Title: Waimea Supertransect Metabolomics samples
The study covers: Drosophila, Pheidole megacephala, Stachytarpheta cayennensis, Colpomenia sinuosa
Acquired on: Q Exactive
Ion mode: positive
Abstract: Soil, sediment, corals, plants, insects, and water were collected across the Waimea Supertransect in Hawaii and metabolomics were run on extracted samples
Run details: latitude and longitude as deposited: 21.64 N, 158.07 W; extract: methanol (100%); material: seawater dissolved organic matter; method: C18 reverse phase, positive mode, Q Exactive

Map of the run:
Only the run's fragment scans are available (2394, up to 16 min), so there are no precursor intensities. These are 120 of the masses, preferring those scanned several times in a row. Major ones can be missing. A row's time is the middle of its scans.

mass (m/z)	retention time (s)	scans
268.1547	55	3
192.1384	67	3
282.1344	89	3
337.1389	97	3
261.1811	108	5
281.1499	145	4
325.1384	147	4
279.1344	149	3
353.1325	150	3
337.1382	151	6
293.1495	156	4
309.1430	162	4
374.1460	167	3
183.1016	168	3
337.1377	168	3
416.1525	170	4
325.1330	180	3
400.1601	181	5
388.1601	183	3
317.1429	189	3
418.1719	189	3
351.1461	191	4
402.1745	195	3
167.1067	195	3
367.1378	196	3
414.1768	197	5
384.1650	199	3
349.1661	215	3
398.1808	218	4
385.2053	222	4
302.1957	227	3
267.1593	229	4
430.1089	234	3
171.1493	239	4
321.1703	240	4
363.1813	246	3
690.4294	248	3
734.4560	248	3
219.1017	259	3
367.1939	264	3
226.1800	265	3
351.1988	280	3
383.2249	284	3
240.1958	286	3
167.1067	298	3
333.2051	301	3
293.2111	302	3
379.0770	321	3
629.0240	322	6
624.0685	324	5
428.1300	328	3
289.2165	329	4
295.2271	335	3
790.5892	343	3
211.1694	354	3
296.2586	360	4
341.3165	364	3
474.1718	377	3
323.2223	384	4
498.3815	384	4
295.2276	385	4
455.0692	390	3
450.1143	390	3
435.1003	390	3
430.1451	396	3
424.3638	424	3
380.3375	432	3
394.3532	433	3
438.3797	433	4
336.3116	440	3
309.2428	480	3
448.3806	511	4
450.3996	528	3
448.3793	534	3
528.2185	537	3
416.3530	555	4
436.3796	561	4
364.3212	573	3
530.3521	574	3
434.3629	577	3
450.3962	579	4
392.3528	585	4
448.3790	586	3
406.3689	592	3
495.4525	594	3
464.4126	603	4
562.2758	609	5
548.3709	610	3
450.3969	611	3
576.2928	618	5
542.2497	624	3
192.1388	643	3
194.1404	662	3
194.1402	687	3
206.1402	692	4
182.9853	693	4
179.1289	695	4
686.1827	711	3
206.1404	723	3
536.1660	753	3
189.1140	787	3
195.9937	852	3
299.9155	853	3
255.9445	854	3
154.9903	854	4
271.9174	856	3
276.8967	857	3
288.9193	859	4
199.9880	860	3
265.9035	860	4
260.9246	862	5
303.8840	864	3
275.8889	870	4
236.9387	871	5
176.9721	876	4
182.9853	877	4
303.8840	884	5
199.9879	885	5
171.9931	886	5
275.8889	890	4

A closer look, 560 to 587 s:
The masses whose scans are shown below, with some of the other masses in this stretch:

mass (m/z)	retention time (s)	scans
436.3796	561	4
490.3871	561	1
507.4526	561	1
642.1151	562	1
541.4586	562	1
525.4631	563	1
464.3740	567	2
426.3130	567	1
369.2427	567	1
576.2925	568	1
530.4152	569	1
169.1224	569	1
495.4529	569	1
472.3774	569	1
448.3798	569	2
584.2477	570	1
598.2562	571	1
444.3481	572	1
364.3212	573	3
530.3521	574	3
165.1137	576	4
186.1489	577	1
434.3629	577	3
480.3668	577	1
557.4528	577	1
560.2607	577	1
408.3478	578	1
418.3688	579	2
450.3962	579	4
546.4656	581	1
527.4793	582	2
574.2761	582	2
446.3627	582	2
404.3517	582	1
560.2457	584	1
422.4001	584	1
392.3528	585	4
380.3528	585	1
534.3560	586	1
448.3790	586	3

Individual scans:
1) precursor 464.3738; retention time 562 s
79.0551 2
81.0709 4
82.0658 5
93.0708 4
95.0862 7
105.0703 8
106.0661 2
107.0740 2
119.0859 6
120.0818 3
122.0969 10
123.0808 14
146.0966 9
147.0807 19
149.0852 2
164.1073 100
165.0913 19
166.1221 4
The ion is C28H50NO4+.
Annotated peaks:
- 82.0658 C5H8N+
- 95.0862 C7H11+
- 105.0703 C8H9+
- 119.0859 C9H11+
- 122.0969 C8H12N+
- 123.0808 C8H11O+
- 146.0966 C10H12N+
- 147.0807 C10H11O+
- 164.1073 C10H14NO+
- 165.0913 C10H13O2+

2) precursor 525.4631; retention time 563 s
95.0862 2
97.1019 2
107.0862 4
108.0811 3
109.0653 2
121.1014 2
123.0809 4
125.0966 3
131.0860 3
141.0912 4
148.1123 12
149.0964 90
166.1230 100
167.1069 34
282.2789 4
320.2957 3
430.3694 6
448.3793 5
The ion is C31H61N2O4+.
Annotated peaks:
- 148.1123 C10H14N+
- 149.0964 C10H13O+
- 166.1230 C10H16NO+
- 167.1069 C10H15O2+
- 430.3694 C28H48NO2+
- 448.3793 C28H50NO3+

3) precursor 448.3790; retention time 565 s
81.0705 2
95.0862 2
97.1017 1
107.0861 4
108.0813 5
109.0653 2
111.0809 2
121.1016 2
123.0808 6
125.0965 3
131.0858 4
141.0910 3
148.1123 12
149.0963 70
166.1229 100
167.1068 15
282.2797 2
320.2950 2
The ion is C28H50NO3+.
Annotated peaks:
- 108.0813 C7H10N+
- 123.0808 C8H11O+
- 148.1123 C10H14N+
- 149.0963 C10H13O+
- 166.1229 C10H16NO+
- 167.1068 C10H15O2+

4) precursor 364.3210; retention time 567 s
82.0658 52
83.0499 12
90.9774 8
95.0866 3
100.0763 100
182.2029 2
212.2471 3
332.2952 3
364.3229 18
The ion is C23H42NO2+.
Annotated peaks:
- 82.0658 C5H8N+
- 83.0499 C5H7O+
- 100.0763 C5H10NO+
- 364.3229 precursor

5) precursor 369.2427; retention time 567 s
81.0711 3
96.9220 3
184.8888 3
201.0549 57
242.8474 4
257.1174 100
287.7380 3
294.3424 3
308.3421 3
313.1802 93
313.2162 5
The ion is C24H33O3+.
Annotated peaks:
- 201.0549 C12H9O3+ (C12H24 lost)
- 257.1174 C16H17O3+ (C8H16 lost)
- 313.1802 C20H25O3+ (C4H8 lost)
- 313.2162 C21H29O2+ (C3H4O lost)

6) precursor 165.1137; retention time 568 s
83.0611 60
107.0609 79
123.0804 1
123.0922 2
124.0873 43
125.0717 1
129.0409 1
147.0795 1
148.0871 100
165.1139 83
The ion is C8H13N4+.
Annotated peaks:
- 83.0611 C4H7N2+ (C4H6N2 lost)
- 107.0609 C6H7N2+ (C2H6N2 lost)
- 124.0873 C6H10N3+ (C2H3N lost)
- 148.0871 C8H10N3+ (NH3 lost)
- 165.1139 precursor

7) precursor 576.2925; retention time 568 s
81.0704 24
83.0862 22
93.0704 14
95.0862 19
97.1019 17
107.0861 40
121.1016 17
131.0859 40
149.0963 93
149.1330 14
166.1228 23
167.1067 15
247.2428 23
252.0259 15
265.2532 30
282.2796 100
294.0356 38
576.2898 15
By mass alone: 149.1330 C11H17+, 131.0859 C10H11+, 121.1016 C9H13+, 107.0861 C8H11+, 97.1019 C7H13+, 95.0862 C7H11+, 93.0704 C7H9+, 83.0862 C6H11+, 81.0704 C6H9+. Tentative formulas, best first: C29H42N3O9+, score 0.22; C27H47NO10P+, score 0.22.

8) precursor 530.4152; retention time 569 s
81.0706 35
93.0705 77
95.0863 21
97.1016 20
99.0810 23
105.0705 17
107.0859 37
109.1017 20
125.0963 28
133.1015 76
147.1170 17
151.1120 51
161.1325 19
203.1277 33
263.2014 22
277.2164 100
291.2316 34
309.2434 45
By mass alone: 161.1325 C12H17+, 147.1170 C11H15+, 133.1015 C10H13+, 109.1017 C8H13+, 107.0859 C8H11+, 105.0705 C8H9+, 99.0810 C6H11O+, 97.1016 C7H13+, 95.0863 C7H11+, 93.0705 C7H9+, 81.0706 C6H9+.

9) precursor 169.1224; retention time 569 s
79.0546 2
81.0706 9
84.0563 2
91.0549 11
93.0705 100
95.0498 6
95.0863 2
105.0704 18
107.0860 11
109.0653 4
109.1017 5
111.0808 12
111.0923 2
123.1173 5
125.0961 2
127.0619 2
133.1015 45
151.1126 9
The ion is C10H17O2+.
Annotated peaks:
- 81.0706 C6H9+ (C4H8O2 lost)
- 91.0549 C7H7+
- 93.0705 C7H9+ (C3H8O2 lost)
- 95.0498 C6H7O+ (C4H10O lost)
- 105.0704 C8H9+
- 107.0860 C8H11+ (C2H6O2 lost)
- 109.0653 C7H9O+ (C3H8O lost)
- 109.1017 C8H13+ (C2H4O2 lost)
- 111.0808 C7H11O+ (C3H6O lost)
- 123.1173 C9H15+ (CH2O2 lost)
- 133.1015 C10H13+ (2 H2O lost)
- 151.1126 C10H15O+ (H2O lost)

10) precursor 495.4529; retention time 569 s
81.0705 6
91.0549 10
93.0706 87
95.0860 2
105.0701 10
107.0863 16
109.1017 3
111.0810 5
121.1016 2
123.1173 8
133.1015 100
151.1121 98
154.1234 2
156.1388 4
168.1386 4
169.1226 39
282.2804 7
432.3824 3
Tentative formulas, best first: C30H59N2O3+, score 0.81. If right, neutral C30H58N2O3, [M+H]+. If C30H59N2O3+: assigned ions: 282.2804 C18H36NO+, 169.1226 C10H17O2+, 168.1386 C10H18NO+, 156.1388 C9H18NO+, 151.1121 C10H15O+, 133.1015 C10H13+, 123.1173 C9H15+, 111.0810 C7H11O+, 107.0863 C8H11+, 105.0701 C8H9+, 93.0706 C7H9+, 91.0549 C7H7+, 81.0705 C6H9+.

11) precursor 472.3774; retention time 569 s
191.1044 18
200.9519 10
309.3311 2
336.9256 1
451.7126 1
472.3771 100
The ion is C28H51NNaO3+. This ion alone may not settle the call.
Annotated peaks:
- 191.1044 C10H16NaO2+
- 472.3771 precursor

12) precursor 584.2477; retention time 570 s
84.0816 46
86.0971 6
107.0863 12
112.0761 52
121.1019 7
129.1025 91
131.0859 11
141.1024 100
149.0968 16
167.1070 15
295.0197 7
By mass alone: 149.0968 C10H13O+, 131.0859 C10H11+, 129.1025 C6H13N2O+, 121.1019 C9H13+, 112.0761 C6H10NO+, 107.0863 C8H11+, 86.0971 C5H12N+, 84.0816 C5H10N+.

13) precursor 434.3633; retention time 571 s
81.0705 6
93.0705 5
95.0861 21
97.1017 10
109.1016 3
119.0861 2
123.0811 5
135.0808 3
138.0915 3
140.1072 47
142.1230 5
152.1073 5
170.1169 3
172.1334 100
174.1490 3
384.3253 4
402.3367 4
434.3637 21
The ion is C27H48NO3+.
Annotated peaks:
- 81.0705 C6H9+
- 93.0705 C7H9+
- 95.0861 C7H11+
- 97.1017 C7H13+
- 123.0811 C8H11O+
- 140.1072 C8H14NO+
- 142.1230 C8H16NO+
- 152.1073 C9H14NO+
- 172.1334 C9H18NO2+
- 434.3637 precursor

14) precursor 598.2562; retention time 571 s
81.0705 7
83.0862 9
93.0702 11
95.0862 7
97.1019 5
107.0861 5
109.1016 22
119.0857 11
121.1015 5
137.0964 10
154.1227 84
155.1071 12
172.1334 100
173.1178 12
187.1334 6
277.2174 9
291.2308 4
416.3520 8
By mass alone: 173.1178 C9H17O3+, 155.1071 C9H15O2+, 137.0964 C9H13O+, 119.0857 C9H11+, 109.1016 C8H13+, 95.0862 C7H11+, 93.0702 C7H9+, 83.0862 C6H11+, 81.0705 C6H9+.

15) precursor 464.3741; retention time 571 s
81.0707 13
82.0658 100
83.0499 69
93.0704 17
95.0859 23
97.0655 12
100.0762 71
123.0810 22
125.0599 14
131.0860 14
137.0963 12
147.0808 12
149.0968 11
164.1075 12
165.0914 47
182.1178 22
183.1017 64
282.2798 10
The ion is C28H50NO4+.
Annotated peaks:
- 81.0707 C6H9+
- 82.0658 C5H8N+
- 83.0499 C5H7O+
- 93.0704 C7H9+
- 95.0859 C7H11+
- 97.0655 C6H9O+
- 100.0762 C5H10NO+
- 123.0810 C8H11O+
- 125.0599 C7H9O2+
- 131.0860 C10H11+
- 137.0963 C9H13O+
- 147.0808 C10H11O+
- 149.0968 C10H13O+
- 164.1075 C10H14NO+
- 165.0914 C10H13O2+
- 182.1178 C10H16NO2+
- 183.1017 C10H15O3+
- 282.2798 C18H36NO+ (C10H14O3 lost)

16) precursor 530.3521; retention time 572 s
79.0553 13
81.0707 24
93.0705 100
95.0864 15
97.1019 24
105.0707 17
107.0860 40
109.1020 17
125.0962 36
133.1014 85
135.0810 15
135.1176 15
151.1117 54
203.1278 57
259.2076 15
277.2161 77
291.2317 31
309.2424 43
Tentative composition C24H52NO11+. The call may need more than this one scan.
Annotated peaks:
- 79.0553 C6H7+
- 81.0707 C6H9+
- 93.0705 C7H9+
- 95.0864 C7H11+
- 97.1019 C7H13+
- 105.0707 C8H9+
- 107.0860 C8H11+
- 109.1020 C8H13+
- 125.0962 C8H13O+
- 133.1014 C10H13+
- 135.0810 C9H11O+
- 135.1176 C10H15+
- 151.1117 C10H15O+
- 203.1278 C10H19O4+
- 259.2076 C18H27O+

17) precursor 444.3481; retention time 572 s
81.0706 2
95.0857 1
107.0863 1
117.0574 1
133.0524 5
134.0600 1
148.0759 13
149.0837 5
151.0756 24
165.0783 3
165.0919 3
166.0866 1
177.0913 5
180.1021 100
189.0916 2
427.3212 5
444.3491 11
The ion is C28H46NO3+.
Annotated peaks:
- 148.0759 C9H10NO+
- 151.0756 C9H11O2+
- 177.0913 C11H13O2+
- 180.1021 C10H14NO2+
- 427.3212 C28H43O3+ (NH3 lost)
- 444.3491 precursor

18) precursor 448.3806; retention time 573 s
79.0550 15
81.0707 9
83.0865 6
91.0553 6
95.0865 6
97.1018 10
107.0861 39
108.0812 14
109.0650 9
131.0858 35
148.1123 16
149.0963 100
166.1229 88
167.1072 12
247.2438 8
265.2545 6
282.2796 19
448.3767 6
Tentative composition C28H50NO3+. A better scan would help confirm this.
Annotated peaks:
- 79.0550 C6H7+
- 81.0707 C6H9+
- 83.0865 C6H11+
- 91.0553 C7H7+
- 95.0865 C7H11+
- 97.1018 C7H13+
- 107.0861 C8H11+
- 108.0812 C7H10N+
- 109.0650 C7H9O+
- 131.0858 C10H11+
- 148.1123 C10H14N+
- 149.0963 C10H13O+
- 166.1229 C10H16NO+
- 167.1072 C10H15O2+
- 247.2438 C18H31+
- 265.2545 C18H33O+ (C10H17NO2 lost)
- 282.2796 C18H36NO+ (C10H14O2 lost)
- 448.3767 precursor

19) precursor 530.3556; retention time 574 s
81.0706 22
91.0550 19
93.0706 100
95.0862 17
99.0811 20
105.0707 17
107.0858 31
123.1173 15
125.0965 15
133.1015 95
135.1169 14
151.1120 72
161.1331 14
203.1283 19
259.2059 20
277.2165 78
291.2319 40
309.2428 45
Tentative composition C24H52NO11+. The call may need more than this one scan.
Annotated peaks:
- 81.0706 C6H9+
- 91.0550 C7H7+
- 93.0706 C7H9+
- 95.0862 C7H11+
- 99.0811 C6H11O+
- 105.0707 C8H9+
- 107.0858 C8H11+
- 123.1173 C9H15+
- 125.0965 C8H13O+
- 133.1015 C10H13+
- 135.1169 C10H15+
- 151.1120 C10H15O+
- 161.1331 C12H17+
- 203.1283 C10H19O4+
- 259.2059 C18H27O+
- 277.2165 C18H29O2+
- 291.2319 C19H31O2+

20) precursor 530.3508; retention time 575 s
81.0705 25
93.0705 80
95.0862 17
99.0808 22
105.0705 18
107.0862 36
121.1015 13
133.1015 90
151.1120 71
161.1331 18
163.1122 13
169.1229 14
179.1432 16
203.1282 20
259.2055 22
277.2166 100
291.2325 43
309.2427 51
By mass alone: 169.1229 C10H17O2+, 163.1122 C11H15O+, 161.1331 C12H17+, 133.1015 C10H13+, 121.1015 C9H13+, 107.0862 C8H11+, 105.0705 C8H9+, 99.0808 C6H11O+, 95.0862 C7H11+, 93.0705 C7H9+, 81.0705 C6H9+. Tentative formulas, best first: C28H52NO6S+, score 0.38.

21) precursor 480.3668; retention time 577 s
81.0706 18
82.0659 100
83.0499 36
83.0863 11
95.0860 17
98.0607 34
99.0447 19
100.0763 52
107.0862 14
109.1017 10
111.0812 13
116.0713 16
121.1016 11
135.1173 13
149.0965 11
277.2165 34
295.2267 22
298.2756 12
By mass alone: 149.0965 C10H13O+, 135.1173 C10H15+, 121.1016 C9H13+, 116.0713 C5H10NO2+, 111.0812 C7H11O+, 109.1017 C8H13+, 107.0862 C8H11+, 100.0763 C5H10NO+, 99.0447 C5H7O2+, 98.0607 C5H8NO+, 95.0860 C7H11+, 83.0863 C6H11+, 83.0499 C5H7O+, 82.0659 C5H8N+, 81.0706 C6H9+. Tentative formulas, best first: C28H50NO5+, score 0.38.

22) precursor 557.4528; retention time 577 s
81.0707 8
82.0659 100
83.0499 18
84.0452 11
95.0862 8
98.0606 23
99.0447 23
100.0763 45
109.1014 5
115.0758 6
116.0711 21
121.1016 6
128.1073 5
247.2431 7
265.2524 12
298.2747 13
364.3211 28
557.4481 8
Tentative composition C31H61N2O6+.
Annotated peaks:
- 81.0707 C6H9+
- 82.0659 C5H8N+
- 83.0499 C5H7O+
- 84.0452 C4H6NO+
- 95.0862 C7H11+
- 98.0606 C5H8NO+
- 99.0447 C5H7O2+
- 100.0763 C5H10NO+
- 109.1014 C8H13+
- 115.0758 C6H11O2+
- 116.0711 C5H10NO2+
- 121.1016 C9H13+
- 128.1073 C7H14NO+
- 247.2431 C18H31+
- 298.2747 C18H36NO2+
- 364.3211 C23H42NO2+ (C8H19NO4 lost)

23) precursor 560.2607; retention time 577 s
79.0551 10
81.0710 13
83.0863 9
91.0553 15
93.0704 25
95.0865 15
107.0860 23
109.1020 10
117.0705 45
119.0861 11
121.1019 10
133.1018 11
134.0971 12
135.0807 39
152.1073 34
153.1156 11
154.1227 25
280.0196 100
By mass alone: 134.0971 C9H12N+, 133.1018 C10H13+, 121.1019 C9H13+, 119.0861 C9H11+, 117.0705 C9H9+, 109.1020 C8H13+, 107.0860 C8H11+, 95.0865 C7H11+, 93.0704 C7H9+, 91.0553 C7H7+, 83.0863 C6H11+, 79.0551 C6H7+.

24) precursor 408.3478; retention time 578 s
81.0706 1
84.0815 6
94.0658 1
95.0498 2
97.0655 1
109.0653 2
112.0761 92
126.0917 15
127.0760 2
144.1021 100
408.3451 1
The ion is C25H46NO3+.
Annotated peaks:
- 84.0815 C5H10N+
- 112.0761 C6H10NO+
- 126.0917 C7H12NO+
- 144.1021 C7H14NO2+
- 408.3451 precursor

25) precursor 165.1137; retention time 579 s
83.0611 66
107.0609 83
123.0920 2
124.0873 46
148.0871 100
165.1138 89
The ion is C8H13N4+.
Annotated peaks:
- 83.0611 C4H7N2+ (C4H6N2 lost)
- 107.0609 C6H7N2+ (C2H6N2 lost)
- 124.0873 C6H10N3+ (C2H3N lost)
- 148.0871 C8H10N3+ (NH3 lost)
- 165.1138 precursor

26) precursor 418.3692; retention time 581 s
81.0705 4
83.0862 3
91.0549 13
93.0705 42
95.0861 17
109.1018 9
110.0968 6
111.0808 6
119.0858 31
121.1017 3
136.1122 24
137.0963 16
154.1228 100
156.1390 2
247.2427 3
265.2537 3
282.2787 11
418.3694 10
Tentative composition C27H48NO2+.
Annotated peaks:
- 91.0549 C7H7+
- 93.0705 C7H9+
- 95.0861 C7H11+
- 109.1018 C8H13+
- 110.0968 C7H12N+
- 111.0808 C7H11O+
- 119.0858 C9H11+
- 136.1122 C9H14N+
- 137.0963 C9H13O+
- 154.1228 C9H16NO+
- 418.3694 precursor

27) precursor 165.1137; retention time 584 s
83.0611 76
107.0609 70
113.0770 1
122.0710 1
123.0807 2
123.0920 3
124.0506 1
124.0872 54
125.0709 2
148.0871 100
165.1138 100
The ion is C8H13N4+.
Annotated peaks:
- 83.0611 C4H7N2+ (C4H6N2 lost)
- 107.0609 C6H7N2+ (C2H6N2 lost)
- 124.0872 C6H10N3+ (C2H3N lost)
- 148.0871 C8H10N3+ (NH3 lost)
- 165.1138 precursor

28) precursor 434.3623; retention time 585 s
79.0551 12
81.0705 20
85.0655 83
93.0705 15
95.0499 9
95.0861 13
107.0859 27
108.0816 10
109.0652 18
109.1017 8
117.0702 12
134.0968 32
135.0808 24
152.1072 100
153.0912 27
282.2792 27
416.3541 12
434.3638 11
Ion C27H48NO3+, likely [M+H]+ of C27H47NO3; structure open.
Annotated peaks:
- 79.0551 C6H7+
- 81.0705 C6H9+
- 85.0655 C5H9O+
- 93.0705 C7H9+
- 95.0499 C6H7O+
- 95.0861 C7H11+
- 107.0859 C8H11+
- 108.0816 C7H10N+
- 109.0652 C7H9O+
- 109.1017 C8H13+
- 117.0702 C9H9+
- 134.0968 C9H12N+
- 135.0808 C9H11O+
- 152.1072 C9H14NO+
- 153.0912 C9H13O2+
- 282.2792 C18H36NO+ (C9H12O2 lost)
- 416.3541 C27H46NO2+ (H2O lost)
- 434.3638 precursor

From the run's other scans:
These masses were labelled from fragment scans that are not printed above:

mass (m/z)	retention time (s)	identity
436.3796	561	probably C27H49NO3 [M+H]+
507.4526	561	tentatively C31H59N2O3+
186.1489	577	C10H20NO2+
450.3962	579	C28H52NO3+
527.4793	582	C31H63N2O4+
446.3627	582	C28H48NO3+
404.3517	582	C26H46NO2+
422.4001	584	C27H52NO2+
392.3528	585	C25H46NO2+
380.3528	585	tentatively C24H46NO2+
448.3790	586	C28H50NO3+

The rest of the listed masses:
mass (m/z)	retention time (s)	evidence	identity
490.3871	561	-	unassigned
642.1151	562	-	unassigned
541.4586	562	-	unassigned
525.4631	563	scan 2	C31H61N2O4+
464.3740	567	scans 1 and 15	C28H50NO4+
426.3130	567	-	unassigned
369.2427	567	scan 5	C24H33O3+
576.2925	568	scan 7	unassigned
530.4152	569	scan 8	unassigned
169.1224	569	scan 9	C10H17O2+
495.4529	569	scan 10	unassigned
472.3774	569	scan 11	probably C28H51NNaO3+
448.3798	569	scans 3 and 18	C28H50NO3+
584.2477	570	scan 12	unassigned
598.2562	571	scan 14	unassigned
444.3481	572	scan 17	C28H46NO3+
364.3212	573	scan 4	C23H42NO2+
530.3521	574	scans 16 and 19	tentatively C24H52NO11+
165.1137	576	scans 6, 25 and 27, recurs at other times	C8H13N4+ (perhaps background, or a peak's tail)
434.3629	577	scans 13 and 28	probably C27H47NO3 [M+H]+
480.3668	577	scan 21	unassigned
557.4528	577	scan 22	tentatively C31H61N2O6+
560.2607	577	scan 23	unassigned
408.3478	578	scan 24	C25H46NO3+
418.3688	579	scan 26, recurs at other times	tentatively C27H48NO2+ (perhaps background, or a peak's tail)
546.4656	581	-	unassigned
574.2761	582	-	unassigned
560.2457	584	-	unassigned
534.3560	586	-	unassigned